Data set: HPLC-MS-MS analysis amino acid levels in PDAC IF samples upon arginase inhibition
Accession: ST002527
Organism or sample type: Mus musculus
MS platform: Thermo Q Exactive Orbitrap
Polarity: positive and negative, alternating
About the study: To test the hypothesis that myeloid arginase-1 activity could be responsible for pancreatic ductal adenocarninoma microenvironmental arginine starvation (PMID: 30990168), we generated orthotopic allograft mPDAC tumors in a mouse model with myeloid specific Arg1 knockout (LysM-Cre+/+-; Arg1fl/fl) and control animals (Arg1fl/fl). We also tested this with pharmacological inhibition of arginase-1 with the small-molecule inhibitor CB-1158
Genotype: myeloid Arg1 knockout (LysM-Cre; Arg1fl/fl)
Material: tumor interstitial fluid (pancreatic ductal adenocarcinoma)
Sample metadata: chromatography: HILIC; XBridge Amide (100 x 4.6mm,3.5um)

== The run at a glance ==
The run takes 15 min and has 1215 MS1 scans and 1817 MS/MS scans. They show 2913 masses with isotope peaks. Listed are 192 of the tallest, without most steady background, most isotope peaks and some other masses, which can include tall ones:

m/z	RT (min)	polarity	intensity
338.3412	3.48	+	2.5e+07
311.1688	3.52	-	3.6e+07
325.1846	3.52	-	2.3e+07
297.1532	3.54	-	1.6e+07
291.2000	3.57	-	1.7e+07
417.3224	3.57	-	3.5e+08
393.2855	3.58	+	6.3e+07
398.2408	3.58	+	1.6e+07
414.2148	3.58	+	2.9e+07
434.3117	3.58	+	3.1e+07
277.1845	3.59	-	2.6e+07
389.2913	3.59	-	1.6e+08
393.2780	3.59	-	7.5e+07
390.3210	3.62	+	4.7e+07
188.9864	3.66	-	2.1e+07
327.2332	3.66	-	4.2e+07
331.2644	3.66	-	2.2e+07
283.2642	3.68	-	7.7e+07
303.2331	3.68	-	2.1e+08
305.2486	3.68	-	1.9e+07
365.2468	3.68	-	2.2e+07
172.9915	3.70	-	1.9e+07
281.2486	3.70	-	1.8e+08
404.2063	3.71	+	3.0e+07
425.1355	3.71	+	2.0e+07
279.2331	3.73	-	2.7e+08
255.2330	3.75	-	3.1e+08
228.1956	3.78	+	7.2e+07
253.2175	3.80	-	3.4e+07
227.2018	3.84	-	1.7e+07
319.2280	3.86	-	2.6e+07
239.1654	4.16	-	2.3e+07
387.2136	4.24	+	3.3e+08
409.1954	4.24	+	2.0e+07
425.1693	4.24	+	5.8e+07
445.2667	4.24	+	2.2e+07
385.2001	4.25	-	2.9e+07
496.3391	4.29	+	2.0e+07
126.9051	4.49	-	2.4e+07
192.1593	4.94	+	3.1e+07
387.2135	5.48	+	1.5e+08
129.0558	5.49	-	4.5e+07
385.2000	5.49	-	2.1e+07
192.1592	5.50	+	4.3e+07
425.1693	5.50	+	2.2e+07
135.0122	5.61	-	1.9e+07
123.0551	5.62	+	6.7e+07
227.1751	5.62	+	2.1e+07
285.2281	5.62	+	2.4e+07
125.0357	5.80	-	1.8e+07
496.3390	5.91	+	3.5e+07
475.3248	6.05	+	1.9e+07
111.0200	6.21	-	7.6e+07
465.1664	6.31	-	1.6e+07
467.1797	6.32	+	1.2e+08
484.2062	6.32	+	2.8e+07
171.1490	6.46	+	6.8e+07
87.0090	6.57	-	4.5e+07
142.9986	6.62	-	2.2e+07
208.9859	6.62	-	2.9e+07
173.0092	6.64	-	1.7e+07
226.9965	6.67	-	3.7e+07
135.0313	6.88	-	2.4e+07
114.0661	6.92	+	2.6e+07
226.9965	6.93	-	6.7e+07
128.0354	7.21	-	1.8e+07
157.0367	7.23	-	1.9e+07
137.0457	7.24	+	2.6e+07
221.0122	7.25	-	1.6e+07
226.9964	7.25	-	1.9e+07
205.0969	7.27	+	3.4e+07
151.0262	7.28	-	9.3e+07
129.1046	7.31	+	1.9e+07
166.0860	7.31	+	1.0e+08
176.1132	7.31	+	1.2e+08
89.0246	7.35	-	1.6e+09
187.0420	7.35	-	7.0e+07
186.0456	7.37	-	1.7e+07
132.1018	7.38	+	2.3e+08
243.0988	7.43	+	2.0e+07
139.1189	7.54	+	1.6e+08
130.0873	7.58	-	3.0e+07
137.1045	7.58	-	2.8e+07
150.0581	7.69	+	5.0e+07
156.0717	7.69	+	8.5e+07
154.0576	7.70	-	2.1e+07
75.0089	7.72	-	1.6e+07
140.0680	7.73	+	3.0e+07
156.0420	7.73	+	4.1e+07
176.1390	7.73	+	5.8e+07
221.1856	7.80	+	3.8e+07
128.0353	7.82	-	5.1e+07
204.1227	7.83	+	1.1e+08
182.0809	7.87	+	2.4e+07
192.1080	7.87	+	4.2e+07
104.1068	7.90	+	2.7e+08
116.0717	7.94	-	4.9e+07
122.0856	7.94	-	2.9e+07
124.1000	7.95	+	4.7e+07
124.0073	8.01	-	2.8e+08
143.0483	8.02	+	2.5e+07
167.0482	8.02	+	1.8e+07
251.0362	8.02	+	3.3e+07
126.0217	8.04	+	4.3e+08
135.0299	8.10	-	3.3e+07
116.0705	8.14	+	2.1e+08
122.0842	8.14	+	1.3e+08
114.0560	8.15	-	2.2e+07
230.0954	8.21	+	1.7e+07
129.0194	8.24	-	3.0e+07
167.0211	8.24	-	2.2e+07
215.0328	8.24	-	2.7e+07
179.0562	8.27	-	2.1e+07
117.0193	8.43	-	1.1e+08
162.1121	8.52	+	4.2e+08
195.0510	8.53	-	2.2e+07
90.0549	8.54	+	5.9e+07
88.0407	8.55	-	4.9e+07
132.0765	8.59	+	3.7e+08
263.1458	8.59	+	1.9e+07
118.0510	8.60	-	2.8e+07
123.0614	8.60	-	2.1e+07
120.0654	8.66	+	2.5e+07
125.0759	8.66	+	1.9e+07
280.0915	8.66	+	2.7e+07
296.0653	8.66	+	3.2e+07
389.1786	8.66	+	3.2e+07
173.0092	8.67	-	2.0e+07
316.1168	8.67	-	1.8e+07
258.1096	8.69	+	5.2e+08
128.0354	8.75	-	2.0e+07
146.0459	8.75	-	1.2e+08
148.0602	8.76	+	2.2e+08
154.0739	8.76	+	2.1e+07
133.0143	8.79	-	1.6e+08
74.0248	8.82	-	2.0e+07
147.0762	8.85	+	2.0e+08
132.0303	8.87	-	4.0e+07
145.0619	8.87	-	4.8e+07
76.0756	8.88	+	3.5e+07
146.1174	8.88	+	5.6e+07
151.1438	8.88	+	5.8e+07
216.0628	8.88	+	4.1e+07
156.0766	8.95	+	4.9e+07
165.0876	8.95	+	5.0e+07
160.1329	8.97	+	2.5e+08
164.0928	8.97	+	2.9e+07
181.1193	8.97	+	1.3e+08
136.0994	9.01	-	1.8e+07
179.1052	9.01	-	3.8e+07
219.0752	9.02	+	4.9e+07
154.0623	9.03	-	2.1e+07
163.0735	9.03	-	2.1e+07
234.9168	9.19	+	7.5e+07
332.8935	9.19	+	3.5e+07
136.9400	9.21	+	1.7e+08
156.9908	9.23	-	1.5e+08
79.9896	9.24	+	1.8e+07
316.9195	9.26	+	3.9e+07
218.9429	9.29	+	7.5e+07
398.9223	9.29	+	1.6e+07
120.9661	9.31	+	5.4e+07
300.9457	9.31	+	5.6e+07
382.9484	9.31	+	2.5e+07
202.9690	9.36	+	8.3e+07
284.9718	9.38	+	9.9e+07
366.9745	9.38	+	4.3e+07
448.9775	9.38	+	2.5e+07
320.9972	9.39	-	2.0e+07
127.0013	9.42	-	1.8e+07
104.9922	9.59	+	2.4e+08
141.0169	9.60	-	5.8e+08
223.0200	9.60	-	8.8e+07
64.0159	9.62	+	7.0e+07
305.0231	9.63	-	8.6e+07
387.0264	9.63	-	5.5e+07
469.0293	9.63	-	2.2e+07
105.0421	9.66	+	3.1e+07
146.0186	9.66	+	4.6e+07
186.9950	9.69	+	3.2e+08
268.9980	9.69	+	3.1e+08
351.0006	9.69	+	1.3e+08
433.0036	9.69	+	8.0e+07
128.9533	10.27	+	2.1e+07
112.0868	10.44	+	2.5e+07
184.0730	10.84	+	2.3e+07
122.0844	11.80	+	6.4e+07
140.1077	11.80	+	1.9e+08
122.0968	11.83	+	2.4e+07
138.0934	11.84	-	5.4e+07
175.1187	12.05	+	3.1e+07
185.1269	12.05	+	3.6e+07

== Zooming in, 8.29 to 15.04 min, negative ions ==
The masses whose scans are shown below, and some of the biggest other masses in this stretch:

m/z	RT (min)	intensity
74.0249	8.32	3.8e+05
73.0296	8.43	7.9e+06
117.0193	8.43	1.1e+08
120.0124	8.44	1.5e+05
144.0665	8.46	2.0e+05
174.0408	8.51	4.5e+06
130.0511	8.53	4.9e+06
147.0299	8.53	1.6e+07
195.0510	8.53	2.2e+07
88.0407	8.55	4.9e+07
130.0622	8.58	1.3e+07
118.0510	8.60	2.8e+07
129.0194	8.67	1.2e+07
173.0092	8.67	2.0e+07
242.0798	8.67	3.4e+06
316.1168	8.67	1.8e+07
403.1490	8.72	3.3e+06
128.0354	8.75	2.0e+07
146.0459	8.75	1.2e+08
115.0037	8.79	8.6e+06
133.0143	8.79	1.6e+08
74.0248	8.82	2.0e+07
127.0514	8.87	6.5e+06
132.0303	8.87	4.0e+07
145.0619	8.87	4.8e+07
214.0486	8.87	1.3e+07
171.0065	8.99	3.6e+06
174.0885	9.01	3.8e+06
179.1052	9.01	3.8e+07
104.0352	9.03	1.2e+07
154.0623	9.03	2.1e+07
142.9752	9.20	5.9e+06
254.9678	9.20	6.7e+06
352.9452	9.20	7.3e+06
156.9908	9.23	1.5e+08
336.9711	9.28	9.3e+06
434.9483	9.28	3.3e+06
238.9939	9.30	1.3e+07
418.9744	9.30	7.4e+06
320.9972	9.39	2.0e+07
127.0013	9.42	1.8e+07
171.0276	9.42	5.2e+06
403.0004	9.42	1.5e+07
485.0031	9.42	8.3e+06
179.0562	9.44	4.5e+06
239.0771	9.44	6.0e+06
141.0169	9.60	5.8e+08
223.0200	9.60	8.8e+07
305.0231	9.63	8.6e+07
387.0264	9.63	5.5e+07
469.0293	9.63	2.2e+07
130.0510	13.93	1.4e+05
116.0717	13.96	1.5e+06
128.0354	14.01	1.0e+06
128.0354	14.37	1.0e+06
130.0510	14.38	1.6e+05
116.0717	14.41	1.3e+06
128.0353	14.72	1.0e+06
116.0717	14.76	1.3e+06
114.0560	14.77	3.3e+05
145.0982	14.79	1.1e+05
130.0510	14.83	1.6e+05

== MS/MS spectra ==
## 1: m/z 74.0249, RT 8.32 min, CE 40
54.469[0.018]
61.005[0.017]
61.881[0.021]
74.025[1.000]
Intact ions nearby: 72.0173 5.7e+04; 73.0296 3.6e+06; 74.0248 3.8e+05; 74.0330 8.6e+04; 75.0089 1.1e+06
The ion is C2H4NO2-. Possibly formed in the source.

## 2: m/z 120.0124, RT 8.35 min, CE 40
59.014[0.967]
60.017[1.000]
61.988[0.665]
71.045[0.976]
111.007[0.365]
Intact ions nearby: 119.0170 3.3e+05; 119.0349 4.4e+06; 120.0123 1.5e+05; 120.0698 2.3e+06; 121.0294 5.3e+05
Best ion formula, uncertain: C3H6NO2S-. The spectrum may be mixed.

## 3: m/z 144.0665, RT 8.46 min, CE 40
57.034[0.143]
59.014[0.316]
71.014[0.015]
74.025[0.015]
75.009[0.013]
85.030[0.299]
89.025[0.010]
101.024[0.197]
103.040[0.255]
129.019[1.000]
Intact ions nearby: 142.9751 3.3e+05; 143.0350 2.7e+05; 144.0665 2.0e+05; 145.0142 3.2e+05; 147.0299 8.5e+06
Likely formula C6H11NO3 ([M-H]-, ion C6H10NO3-). Estimated probability 1.00. Likely class: Carboxylic acids and derivatives.
Peak assignments: 57.034 C3H5O- (loss of C3H5NO2); 59.014 C2H3O2- (loss of C4H7NO); 85.030 C4H5O2- (loss of C2H5NO); 101.024 C4H5O3- (loss of C2H5N); 103.040 C4H7O3- (loss of C2H3N)

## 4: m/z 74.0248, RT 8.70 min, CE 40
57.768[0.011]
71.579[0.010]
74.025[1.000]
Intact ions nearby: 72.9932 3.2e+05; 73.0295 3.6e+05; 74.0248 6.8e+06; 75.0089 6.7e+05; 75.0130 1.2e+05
The ion is C2H4NO2-. Possibly formed in the source.

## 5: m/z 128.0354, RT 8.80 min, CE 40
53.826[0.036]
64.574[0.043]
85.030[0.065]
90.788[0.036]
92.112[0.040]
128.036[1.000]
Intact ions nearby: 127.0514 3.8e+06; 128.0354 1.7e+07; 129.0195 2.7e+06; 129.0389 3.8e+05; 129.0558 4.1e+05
The ion is C5H6NO3-. This ion alone may not settle the call.

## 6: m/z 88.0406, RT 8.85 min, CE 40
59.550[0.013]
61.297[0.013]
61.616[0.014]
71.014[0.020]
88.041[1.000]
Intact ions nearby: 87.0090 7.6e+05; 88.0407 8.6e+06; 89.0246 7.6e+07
The ion is C3H6NO2-. Possibly formed in the source.

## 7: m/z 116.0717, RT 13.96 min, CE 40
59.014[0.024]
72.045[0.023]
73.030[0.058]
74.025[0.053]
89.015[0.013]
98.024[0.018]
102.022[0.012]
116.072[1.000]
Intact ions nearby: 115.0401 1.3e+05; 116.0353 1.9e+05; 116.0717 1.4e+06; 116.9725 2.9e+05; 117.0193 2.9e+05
The ion is C5H10NO2-. Estimated probability 1.00. Likely class: Carboxylic acids and derivatives.
Peak assignments: 59.014 C2H3O2- (loss of C3H7N); 72.045 C3H6NO- (loss of C2H4O); 73.030 C3H5O2- (loss of C2H5N); 74.025 C2H4NO2- (loss of C3H6); 116.072 C5H10NO2- (precursor)

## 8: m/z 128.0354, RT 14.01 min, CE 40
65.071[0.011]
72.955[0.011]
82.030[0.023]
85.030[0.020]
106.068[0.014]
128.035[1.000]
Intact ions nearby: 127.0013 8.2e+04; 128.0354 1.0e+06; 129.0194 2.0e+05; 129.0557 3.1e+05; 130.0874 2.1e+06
The ion is C5H6NO3-. Estimated probability 1.00.
Peak assignments: 82.030 C4H4NO- (loss of CH2O2); 85.030 C4H5O2- (loss of HNCO); 128.035 C5H6NO3- (precursor)

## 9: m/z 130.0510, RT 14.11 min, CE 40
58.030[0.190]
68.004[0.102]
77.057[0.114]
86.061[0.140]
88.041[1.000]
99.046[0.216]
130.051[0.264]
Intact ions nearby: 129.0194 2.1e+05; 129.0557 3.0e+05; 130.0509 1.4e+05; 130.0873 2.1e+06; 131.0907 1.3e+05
The ion is C5H8NO3-. Estimated probability 1.00. Likely class: Carboxylic acids and derivatives.
Peak assignments: 58.030 C2H4NO- (loss of C3H4O2); 86.061 C4H8NO- (loss of CO2); 88.041 C3H6NO2- (loss of C2H2O); 130.051 C5H8NO3- (precursor)

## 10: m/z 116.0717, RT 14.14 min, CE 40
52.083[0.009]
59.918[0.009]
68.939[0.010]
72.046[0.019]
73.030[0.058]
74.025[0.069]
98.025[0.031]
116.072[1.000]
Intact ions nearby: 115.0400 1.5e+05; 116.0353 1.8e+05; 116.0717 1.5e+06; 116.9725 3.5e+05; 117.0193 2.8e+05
The ion is C5H10NO2-. Estimated probability 1.00. Likely class: Carboxylic acids and derivatives.
Peak assignments: 72.046 C3H6NO- (loss of C2H4O); 73.030 C3H5O2- (loss of C2H5N); 74.025 C2H4NO2- (loss of C3H6); 116.072 C5H10NO2- (precursor)

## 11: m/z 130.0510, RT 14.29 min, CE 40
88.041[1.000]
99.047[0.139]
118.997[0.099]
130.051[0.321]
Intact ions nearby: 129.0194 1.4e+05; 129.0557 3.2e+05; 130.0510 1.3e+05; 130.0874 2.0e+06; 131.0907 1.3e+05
The ion is C5H8NO3-. Estimated probability 1.00.
Peak assignments: 88.041 C3H6NO2- (loss of C2H2O); 130.051 C5H8NO3- (precursor)

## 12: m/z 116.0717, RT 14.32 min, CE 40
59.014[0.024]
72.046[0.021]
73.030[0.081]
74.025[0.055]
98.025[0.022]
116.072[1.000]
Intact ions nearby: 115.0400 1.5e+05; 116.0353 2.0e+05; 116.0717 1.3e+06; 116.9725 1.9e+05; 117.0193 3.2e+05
The ion is C5H10NO2-. Estimated probability 1.00. Likely class: Carboxylic acids and derivatives.
Peak assignments: 59.014 C2H3O2- (loss of C3H7N); 72.046 C3H6NO- (loss of C2H4O); 73.030 C3H5O2- (loss of C2H5N); 74.025 C2H4NO2- (loss of C3H6); 116.072 C5H10NO2- (precursor)

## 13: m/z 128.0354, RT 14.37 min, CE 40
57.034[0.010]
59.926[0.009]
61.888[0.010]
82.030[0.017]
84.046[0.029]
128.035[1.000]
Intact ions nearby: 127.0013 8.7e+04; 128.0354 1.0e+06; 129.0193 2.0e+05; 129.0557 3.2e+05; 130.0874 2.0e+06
The ion is C5H6NO3-. Estimated probability 0.99.
Peak assignments: 57.034 C3H5O- (loss of C2HNO2); 82.030 C4H4NO- (loss of CH2O2); 84.046 C4H6NO- (loss of CO2); 128.035 C5H6NO3- (precursor)

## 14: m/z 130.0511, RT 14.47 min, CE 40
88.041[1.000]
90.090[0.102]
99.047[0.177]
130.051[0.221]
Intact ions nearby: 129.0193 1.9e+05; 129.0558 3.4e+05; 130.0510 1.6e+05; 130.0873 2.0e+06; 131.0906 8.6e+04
The ion is C5H8NO3-. Estimated probability 0.95.
Peak assignments: 88.041 C3H6NO2- (loss of C2H2O); 130.051 C5H8NO3- (precursor)

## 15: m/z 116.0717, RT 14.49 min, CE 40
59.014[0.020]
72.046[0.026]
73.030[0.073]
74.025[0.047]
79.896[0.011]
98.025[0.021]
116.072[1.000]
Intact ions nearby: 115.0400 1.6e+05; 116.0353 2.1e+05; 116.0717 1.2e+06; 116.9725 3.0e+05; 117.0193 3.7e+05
The ion is C5H10NO2-. Estimated probability 1.00. Likely class: Carboxylic acids and derivatives.
Peak assignments: 59.014 C2H3O2- (loss of C3H7N); 72.046 C3H6NO- (loss of C2H4O); 73.030 C3H5O2- (loss of C2H5N); 74.025 C2H4NO2- (loss of C3H6); 116.072 C5H10NO2- (precursor)

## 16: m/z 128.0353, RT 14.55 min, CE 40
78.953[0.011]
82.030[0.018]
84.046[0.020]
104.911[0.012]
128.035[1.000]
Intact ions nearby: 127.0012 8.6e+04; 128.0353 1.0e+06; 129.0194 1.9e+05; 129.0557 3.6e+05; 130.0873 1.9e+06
The ion is C5H6NO3-. Estimated probability 1.00.
Peak assignments: 82.030 C4H4NO- (loss of CH2O2); 84.046 C4H6NO- (loss of CO2); 128.035 C5H6NO3- (precursor)

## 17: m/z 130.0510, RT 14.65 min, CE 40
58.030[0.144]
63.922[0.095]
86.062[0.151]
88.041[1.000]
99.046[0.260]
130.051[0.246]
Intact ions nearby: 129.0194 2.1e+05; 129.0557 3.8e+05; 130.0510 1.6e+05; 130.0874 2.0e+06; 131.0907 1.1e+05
The ion is C5H8NO3-. Estimated probability 1.00. Likely class: Carboxylic acids and derivatives.
Peak assignments: 58.030 C2H4NO- (loss of C3H4O2); 86.062 C4H8NO- (loss of CO2); 88.041 C3H6NO2- (loss of C2H2O); 130.051 C5H8NO3- (precursor)

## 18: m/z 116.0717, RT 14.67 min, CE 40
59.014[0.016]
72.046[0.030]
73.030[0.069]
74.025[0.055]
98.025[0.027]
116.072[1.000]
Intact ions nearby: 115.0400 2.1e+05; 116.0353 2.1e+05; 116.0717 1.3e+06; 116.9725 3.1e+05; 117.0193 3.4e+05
The ion is C5H10NO2-. Estimated probability 1.00. Likely class: Carboxylic acids and derivatives.
Peak assignments: 59.014 C2H3O2- (loss of C3H7N); 72.046 C3H6NO- (loss of C2H4O); 73.030 C3H5O2- (loss of C2H5N); 74.025 C2H4NO2- (loss of C3H6); 116.072 C5H10NO2- (precursor)

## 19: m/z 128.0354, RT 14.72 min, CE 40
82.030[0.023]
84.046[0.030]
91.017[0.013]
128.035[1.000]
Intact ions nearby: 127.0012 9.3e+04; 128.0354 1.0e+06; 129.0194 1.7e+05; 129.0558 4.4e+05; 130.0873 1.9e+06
The ion is C5H6NO3-. Estimated probability 1.00.
Peak assignments: 82.030 C4H4NO- (loss of CH2O2); 84.046 C4H6NO- (loss of CO2); 128.035 C5H6NO3- (precursor)

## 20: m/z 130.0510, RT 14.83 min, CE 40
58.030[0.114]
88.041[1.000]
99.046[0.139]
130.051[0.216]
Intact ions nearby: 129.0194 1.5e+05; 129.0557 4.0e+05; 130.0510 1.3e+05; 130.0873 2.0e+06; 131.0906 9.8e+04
The ion is C5H8NO3-. Estimated probability 1.00. Likely class: Carboxylic acids and derivatives.
Peak assignments: 58.030 C2H4NO- (loss of C3H4O2); 88.041 C3H6NO2- (loss of C2H2O); 130.051 C5H8NO3- (precursor)

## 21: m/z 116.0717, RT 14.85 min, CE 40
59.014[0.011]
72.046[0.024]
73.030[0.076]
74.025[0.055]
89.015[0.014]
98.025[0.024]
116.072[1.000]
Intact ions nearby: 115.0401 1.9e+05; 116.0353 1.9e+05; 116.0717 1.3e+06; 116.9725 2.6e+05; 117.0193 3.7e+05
The ion is C5H10NO2-. Estimated probability 1.00. Likely class: Carboxylic acids and derivatives.
Peak assignments: 59.014 C2H3O2- (loss of C3H7N); 72.046 C3H6NO- (loss of C2H4O); 73.030 C3H5O2- (loss of C2H5N); 74.025 C2H4NO2- (loss of C3H6); 116.072 C5H10NO2- (precursor)

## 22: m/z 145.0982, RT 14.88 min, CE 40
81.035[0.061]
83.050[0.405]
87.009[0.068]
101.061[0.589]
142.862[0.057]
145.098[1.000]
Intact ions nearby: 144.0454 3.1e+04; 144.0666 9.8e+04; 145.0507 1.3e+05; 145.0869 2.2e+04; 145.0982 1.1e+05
The ion is C6H13N2O2-. Estimated probability 0.99.
Peak assignments: 81.035 C5H5O-; 83.050 C5H7O- (loss of CH6N2O); 101.061 C5H9O2- (loss of CH4N2); 145.098 C6H13N2O2- (precursor)

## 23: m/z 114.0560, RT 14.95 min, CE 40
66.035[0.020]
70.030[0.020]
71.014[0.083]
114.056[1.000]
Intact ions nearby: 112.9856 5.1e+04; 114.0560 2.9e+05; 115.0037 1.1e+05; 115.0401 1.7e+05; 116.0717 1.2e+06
Likely formula C5H9NO2 ([M-H]-, ion C5H8NO2-). Estimated probability 0.98. Likely class: Carboxylic acids and derivatives.
Peak assignments: 66.035 C4H4N- (loss of CH4O2); 70.030 C3H4NO- (loss of C2H4O); 71.014 C3H3O2- (loss of C2H5N); 114.056 C5H8NO2- (precursor)

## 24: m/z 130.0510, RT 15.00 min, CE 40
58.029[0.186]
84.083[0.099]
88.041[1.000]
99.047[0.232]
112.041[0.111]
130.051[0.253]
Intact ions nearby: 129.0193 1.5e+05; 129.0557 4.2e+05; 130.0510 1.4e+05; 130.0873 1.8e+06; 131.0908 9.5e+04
The ion is C5H8NO3-. Estimated probability 1.00.
Peak assignments: 58.029 C2H4NO- (loss of C3H4O2); 88.041 C3H6NO2- (loss of C2H2O); 112.041 C5H6NO2- (loss of H2O); 130.051 C5H8NO3- (precursor)

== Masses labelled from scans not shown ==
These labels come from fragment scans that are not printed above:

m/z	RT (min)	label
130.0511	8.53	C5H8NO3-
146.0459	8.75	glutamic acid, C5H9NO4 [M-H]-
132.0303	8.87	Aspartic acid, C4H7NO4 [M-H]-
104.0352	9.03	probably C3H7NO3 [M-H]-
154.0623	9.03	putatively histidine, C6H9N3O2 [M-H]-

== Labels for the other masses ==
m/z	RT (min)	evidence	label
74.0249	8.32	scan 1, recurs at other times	probably C2H4NO2- (perhaps background, or a peak's tail)
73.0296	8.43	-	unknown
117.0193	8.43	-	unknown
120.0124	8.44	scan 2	tentatively C3H6NO2S- (the spectrum may be mixed)
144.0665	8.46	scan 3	probably C6H11NO3 [M-H]-
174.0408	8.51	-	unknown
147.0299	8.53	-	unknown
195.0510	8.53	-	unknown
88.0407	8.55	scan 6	probably C3H6NO2-
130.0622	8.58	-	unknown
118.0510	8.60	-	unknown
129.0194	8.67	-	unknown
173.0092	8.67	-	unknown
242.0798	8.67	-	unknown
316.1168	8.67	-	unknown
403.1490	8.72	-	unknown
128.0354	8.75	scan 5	probably C5H6NO3-
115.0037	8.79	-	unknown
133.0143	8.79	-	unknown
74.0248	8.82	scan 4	probably C2H4NO2-
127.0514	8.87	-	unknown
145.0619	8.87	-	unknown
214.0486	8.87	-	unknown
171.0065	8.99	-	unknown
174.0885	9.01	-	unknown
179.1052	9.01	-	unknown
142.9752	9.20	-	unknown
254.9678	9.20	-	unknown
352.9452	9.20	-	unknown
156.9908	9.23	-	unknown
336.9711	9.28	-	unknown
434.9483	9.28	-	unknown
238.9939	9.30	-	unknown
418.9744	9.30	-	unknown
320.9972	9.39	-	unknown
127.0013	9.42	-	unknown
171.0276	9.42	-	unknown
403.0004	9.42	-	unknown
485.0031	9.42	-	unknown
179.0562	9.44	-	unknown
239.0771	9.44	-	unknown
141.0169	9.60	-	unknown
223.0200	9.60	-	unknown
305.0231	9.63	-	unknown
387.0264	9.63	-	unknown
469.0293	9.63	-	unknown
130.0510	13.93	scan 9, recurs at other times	C5H8NO3- (perhaps background, or a peak's tail)
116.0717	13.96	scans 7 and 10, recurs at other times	C5H10NO2- (perhaps background, or a peak's tail)
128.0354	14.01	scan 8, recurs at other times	C5H6NO3- (perhaps background, or a peak's tail)
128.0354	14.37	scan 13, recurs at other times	C5H6NO3- (perhaps background, or a peak's tail)
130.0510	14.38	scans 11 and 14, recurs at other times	C5H8NO3- (perhaps background, or a peak's tail)
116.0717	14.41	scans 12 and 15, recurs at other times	C5H10NO2- (perhaps background, or a peak's tail)
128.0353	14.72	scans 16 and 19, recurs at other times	C5H6NO3- (perhaps background, or a peak's tail)
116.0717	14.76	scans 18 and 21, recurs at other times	C5H10NO2- (perhaps background, or a peak's tail)
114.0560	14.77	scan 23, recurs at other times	probably C5H9NO2 [M-H]- (perhaps background, or a peak's tail)
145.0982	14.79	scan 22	C6H13N2O2-
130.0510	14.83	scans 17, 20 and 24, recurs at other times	C5H8NO3- (perhaps background, or a peak's tail)